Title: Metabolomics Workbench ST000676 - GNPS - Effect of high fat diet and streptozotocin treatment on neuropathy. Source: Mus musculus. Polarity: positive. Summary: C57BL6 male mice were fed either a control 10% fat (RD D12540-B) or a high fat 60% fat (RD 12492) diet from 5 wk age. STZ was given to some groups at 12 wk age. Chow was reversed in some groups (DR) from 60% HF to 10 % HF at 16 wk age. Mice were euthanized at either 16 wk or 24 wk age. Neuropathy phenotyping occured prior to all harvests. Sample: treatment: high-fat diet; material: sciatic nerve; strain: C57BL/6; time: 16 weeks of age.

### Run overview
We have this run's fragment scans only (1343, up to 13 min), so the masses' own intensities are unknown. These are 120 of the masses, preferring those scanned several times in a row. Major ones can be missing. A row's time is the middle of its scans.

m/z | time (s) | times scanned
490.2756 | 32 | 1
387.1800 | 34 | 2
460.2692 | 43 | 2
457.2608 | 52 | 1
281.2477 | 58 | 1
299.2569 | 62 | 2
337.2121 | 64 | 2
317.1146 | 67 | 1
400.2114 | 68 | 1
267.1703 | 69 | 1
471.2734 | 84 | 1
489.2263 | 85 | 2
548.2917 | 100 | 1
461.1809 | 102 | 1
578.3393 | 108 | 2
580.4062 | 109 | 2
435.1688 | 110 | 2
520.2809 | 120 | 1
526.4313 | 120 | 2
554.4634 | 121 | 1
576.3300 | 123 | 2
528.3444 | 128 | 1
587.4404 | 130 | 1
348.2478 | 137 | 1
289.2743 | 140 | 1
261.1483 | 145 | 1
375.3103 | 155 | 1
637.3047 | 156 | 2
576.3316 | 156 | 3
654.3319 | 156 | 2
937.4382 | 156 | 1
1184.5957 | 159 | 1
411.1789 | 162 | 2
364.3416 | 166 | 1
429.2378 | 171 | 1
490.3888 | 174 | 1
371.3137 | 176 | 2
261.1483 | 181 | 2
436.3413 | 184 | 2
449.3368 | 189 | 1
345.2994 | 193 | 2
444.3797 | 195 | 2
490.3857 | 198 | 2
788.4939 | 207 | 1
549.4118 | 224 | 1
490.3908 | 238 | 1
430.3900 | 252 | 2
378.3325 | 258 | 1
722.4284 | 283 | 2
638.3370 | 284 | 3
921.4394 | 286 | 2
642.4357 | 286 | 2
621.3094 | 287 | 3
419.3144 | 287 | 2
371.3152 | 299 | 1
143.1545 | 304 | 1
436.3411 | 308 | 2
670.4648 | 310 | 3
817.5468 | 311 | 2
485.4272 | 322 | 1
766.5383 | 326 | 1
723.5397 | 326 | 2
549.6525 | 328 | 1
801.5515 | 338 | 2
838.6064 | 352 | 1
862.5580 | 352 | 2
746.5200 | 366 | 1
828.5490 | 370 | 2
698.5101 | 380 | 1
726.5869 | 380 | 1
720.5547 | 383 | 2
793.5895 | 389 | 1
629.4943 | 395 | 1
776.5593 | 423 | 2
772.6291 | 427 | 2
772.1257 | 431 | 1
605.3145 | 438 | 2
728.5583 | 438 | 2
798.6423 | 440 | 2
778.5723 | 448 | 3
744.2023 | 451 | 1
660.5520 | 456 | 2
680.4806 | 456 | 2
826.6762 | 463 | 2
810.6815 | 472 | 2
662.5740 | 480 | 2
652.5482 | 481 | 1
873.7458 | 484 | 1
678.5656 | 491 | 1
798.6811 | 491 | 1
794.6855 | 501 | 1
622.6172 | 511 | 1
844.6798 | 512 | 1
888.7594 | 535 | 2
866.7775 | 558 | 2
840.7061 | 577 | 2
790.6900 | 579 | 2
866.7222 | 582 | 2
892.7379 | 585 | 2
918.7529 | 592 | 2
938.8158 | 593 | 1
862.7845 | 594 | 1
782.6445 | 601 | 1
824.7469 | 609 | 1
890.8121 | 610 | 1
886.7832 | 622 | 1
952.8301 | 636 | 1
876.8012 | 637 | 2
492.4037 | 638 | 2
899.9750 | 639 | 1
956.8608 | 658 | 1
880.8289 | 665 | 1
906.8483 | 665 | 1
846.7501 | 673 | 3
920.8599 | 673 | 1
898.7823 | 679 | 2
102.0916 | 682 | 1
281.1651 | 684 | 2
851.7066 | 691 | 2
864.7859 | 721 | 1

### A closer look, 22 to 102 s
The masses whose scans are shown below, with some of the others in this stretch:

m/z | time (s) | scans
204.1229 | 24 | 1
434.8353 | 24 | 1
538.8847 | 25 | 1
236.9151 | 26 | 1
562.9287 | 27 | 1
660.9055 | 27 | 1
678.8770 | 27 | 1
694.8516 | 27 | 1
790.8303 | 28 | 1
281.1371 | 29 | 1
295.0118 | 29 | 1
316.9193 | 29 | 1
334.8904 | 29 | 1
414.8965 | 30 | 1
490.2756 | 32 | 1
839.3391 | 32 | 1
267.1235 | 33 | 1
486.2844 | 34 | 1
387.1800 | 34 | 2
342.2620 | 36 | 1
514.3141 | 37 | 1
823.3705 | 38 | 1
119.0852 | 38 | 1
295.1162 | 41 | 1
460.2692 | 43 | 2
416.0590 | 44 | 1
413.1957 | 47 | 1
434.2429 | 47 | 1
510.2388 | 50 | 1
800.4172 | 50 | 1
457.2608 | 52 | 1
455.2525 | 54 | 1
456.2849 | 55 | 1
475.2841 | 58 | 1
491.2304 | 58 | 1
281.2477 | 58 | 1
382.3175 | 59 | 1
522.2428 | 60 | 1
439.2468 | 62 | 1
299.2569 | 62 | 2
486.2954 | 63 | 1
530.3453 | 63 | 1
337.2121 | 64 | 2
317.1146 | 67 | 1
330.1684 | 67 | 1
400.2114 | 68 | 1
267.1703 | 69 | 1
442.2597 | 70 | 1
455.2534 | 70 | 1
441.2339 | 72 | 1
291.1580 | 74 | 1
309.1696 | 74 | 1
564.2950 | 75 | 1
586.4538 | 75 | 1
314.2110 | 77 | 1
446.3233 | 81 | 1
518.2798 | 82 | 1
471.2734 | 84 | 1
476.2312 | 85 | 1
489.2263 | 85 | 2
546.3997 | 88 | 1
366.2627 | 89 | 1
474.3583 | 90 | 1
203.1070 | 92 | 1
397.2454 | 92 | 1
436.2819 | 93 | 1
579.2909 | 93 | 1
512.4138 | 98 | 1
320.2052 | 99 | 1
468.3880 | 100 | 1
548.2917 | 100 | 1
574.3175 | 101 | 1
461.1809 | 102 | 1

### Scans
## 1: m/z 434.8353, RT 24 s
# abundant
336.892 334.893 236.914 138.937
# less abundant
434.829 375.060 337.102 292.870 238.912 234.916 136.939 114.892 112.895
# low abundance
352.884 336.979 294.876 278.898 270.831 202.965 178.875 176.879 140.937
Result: Likely inorganic or metal-containing ion. Estimated probability 0.80.

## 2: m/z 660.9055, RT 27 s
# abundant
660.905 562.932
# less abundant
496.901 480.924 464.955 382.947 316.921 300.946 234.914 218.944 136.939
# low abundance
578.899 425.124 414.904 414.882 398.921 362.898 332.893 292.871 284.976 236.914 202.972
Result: Likely inorganic or metal-containing ion. Estimated probability 0.80.

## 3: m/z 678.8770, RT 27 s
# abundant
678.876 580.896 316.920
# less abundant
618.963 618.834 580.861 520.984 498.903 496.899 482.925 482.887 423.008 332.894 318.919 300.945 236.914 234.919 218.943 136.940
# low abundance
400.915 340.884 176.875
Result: Likely inorganic or metal-containing ion. A better scan would help confirm this. Estimated probability 0.76.

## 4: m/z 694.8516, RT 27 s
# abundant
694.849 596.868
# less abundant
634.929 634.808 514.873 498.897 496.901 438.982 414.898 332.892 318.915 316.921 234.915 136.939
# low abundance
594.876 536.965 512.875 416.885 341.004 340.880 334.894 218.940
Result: Likely inorganic or metal-containing ion. Estimated probability 0.80.

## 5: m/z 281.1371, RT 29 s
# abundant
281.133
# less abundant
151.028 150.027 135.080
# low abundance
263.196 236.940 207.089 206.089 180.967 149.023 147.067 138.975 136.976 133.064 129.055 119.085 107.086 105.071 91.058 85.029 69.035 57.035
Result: Losses from the precursor: C6H10O4 to 135.080. Low-mass fragments fit 119.085 C9H11+, 107.086 C8H11+. No formula scored well. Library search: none.

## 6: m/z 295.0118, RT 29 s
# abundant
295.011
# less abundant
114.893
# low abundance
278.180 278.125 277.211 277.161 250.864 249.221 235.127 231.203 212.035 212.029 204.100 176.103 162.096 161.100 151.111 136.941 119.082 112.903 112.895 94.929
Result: Likely inorganic or metal-containing ion. A better scan would help confirm this. Estimated probability 0.77.

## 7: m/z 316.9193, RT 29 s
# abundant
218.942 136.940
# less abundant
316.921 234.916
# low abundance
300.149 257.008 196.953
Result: Probably not a sample metabolite as such: salt cluster ion, C4H9O8PNaK2+. Estimated probability 0.97.

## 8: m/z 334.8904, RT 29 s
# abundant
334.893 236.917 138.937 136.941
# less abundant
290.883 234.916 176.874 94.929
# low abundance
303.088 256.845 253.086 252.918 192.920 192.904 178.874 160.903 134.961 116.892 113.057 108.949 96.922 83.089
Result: Likely inorganic or metal-containing ion. Estimated probability 0.80.

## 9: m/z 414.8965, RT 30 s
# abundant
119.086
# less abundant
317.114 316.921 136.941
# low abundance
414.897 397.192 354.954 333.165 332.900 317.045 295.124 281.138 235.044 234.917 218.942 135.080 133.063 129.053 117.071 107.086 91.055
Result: Likely inorganic or metal-containing ion. A better scan would help confirm this. Estimated probability 0.54.

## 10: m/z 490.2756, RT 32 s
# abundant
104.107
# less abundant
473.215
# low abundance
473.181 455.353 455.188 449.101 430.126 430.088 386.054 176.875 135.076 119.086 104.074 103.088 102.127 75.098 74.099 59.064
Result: Low-mass fragments fit 119.086 C9H11+, 104.107 C5H14NO+, 102.127 C6H16N+. No formula scored well. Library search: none.

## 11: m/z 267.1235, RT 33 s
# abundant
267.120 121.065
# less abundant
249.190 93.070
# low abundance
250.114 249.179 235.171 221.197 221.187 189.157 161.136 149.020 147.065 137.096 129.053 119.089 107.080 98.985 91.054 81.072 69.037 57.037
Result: Losses from the precursor: C6H10O4 to 121.065. Low-mass fragments fit 93.070 C7H9+, 91.054 C7H7+. No formula scored well. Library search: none.

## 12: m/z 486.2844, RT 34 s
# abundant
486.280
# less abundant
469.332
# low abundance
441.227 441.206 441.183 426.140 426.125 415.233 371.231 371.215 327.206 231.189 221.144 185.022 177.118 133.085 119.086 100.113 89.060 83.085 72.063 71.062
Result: Low-mass fragments fit 119.086 C9H11+, 100.113 C6H14N+, 89.060 C4H9O2+, 83.085 C6H11+. No formula scored well. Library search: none.

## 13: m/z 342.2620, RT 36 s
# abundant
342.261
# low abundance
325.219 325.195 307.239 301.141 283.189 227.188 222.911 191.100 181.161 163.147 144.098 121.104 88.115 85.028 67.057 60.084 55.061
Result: Ion formula probably C19H36NO4+. Estimated probability 0.63.
Peak formulas, by exact mass: 85.028 C4H5O2+; 163.147 C12H19+; 283.189 C16H27O4+; 342.261 precursor

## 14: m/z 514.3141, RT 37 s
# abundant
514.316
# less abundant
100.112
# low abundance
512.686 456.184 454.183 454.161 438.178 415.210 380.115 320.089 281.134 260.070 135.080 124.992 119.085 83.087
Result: Low-mass fragments fit 119.085 C9H11+, 100.112 C6H14N+. Tentative formulas, best first: C30H44NO6+ 0.29. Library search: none.

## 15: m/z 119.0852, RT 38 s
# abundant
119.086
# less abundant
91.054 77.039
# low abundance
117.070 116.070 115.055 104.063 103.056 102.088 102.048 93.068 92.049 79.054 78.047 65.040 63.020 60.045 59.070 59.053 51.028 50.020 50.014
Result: Ion formula probably C9H11+. The call may need more than this one scan. Estimated probability 0.81.
Peak formulas, by exact mass: 77.039 C6H5+; 78.047 C6H6+•; 79.054 C6H7+; 91.054 C7H7+; 119.086 precursor

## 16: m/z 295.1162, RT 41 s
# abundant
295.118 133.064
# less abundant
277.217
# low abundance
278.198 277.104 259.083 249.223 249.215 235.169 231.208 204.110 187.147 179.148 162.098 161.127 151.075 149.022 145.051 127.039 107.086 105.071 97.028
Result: Ion formula probably C15H19O6+. A better scan would help confirm this. Estimated probability 0.90.
Peak formulas, by exact mass: 97.028 C5H5O2+; 105.071 C8H9+; 127.039 C6H7O3+; 133.064 C9H9O+; 151.075 C9H11O2+; 295.118 precursor

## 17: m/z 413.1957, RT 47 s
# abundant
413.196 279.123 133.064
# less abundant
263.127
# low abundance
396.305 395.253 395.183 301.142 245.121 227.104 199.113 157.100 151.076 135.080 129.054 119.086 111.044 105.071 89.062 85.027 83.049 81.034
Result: C24H29O6+; most likely C24H28O6 as [M+H]+. No structure assigned. Estimated probability 0.88.
Peak formulas, by exact mass: 105.071 C8H9+; 111.044 C6H7O2+; 119.086 C9H11+; 133.064 C9H9O+; 263.127 C15H19O4+; 279.123 C15H19O5+; 395.183 C24H27O5+; 413.196 precursor

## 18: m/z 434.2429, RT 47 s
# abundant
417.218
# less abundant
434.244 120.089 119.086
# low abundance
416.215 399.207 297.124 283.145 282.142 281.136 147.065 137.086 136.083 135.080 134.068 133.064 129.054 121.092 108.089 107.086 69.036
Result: Losses from the precursor: NH3 to 417.218. Tentative formulas, best first: C26H32N3O3+ 0.89. The first would be C26H31N3O3 as [M+H]+. Under C26H32N3O3+: assigned ions: 417.218 C26H29N2O3+, 283.145 C17H19N2O2+, 135.080 C9H11O+, 119.086 C9H11+. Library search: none.

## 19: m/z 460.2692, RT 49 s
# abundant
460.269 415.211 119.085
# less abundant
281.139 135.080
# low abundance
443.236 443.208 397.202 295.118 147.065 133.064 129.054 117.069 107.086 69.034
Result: Ion formula probably C26H38NO6+. Estimated probability 0.59.
Peak formulas, by exact mass: 119.085 C9H11+; 133.064 C9H9O+; 135.080 C9H11O+; 281.139 C15H21O5+; 415.211 C24H31O6+; 460.269 precursor

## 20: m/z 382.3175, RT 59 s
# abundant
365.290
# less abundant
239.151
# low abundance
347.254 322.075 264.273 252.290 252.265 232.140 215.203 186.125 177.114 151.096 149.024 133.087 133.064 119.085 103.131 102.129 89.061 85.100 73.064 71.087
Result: Losses from the precursor: NH3 to 365.290. Low-mass fragments fit 133.087 C6H13O3+, 89.061 C4H9O2+. No formula scored well. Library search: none.

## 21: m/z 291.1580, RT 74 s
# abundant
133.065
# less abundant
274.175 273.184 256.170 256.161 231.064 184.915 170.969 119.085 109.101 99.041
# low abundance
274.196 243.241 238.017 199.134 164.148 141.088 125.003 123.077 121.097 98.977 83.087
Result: Low-mass fragments fit 119.085 C9H11+, 109.101 C8H13+. No formula scored well. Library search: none.

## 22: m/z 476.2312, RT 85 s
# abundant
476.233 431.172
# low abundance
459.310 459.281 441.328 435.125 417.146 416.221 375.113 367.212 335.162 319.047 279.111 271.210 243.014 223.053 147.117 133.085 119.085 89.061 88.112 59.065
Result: Losses from the precursor: C2H7N to 431.172. Tentative formulas, best first: C22H40NO6P2+ 0.11. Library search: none.

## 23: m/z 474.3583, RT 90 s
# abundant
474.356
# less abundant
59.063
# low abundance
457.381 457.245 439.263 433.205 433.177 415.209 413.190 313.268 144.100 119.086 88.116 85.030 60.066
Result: Ion formula probably C29H48NO4+. A better scan would help confirm this.

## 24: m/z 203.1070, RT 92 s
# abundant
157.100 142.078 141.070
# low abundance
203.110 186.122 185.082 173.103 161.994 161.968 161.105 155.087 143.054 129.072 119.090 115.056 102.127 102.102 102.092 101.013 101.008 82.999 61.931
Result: Tentative formulas, best first: C13H15O2+ 0.96. Under C13H15O2+: peaks explained: 157.100 C12H13+, 141.070 C11H9+. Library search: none.

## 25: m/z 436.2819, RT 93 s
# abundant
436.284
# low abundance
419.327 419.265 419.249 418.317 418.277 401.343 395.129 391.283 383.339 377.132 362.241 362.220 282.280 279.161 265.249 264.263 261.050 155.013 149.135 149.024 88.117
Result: Ion formula C21H43NO6P+; adduct and structure open. A better scan would help confirm this.

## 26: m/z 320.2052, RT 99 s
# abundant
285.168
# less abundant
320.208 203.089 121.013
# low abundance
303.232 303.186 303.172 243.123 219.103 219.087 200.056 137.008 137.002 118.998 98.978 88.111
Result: Losses from the precursor: H2O + NH3 to 285.168. Tentative formulas, best first: C15H30NO6+ 0.46; C19H30NOS+ 0.13. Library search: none.

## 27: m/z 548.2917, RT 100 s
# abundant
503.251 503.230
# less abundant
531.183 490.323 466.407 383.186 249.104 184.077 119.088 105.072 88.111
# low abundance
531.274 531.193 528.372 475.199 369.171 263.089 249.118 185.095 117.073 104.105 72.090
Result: Low-mass fragments fit 88.111 C5H14N+. Tentative formulas, best first: C26H46NO9S+ 0.09. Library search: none.

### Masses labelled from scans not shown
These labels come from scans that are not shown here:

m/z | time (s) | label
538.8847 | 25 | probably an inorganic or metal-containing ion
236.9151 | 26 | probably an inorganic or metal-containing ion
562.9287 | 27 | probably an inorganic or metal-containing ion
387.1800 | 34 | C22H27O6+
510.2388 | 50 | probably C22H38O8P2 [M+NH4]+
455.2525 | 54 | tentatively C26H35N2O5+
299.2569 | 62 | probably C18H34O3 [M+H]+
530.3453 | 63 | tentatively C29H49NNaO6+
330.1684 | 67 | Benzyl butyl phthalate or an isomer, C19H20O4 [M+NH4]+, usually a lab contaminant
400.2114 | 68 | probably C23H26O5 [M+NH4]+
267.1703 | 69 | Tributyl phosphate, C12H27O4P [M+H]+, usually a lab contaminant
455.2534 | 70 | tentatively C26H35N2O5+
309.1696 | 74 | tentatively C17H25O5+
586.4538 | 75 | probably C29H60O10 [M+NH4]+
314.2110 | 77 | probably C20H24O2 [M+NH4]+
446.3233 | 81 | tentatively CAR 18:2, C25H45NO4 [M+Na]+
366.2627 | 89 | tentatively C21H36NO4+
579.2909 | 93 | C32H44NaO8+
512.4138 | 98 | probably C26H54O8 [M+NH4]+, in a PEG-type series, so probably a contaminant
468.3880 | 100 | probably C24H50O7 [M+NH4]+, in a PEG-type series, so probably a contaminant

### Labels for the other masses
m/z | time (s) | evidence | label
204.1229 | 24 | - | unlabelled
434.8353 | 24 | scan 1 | probably an inorganic or metal-containing ion
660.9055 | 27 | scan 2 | probably an inorganic or metal-containing ion
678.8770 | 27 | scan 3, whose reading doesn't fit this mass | unlabelled
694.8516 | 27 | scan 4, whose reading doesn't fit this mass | unlabelled
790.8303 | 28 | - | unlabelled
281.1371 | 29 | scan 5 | unlabelled
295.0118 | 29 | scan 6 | probably an inorganic or metal-containing ion
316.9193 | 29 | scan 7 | probably a salt cluster ion
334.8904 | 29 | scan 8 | probably an inorganic or metal-containing ion
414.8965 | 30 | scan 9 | probably an inorganic or metal-containing ion
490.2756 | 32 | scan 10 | unlabelled
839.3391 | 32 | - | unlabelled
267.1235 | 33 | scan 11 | unlabelled
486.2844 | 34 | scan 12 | unlabelled
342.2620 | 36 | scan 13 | tentatively C19H36NO4+
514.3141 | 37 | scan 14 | unlabelled
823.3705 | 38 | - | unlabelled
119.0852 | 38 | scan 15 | tentatively C9H11+
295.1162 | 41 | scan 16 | tentatively C15H19O6+
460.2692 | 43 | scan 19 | tentatively C26H38NO6+
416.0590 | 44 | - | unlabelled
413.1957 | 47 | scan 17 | probably C24H28O6 [M+H]+
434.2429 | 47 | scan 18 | unlabelled
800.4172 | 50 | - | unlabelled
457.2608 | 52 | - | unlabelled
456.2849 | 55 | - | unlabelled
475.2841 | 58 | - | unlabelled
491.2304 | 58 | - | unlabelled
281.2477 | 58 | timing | probably [M+H-H2O]+ of the molecule that gives 299.2569 (C18H34O3)
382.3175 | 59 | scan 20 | unlabelled
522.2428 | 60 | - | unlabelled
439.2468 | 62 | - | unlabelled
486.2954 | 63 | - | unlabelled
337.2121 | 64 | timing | probably [M+K]+ of the molecule that gives 299.2569 (C18H34O3)
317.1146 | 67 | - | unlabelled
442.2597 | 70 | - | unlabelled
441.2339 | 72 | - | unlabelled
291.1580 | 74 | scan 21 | unlabelled
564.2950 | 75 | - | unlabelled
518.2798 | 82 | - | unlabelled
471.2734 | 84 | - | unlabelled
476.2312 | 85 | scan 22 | unlabelled
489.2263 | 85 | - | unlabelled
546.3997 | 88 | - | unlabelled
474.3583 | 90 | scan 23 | tentatively C29H48NO4+
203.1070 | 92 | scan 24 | unlabelled
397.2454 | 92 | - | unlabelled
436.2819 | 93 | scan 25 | probably C21H43NO6P+
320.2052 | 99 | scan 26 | unlabelled
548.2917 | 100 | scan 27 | unlabelled
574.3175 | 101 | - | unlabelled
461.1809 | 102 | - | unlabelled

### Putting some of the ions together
- At 62 s, 3 masses probably come from one molecule, C18H34O3: 299.2569 [M+H]+, 337.2121 [M+K]+ and 281.2477 [M+H-H2O]+.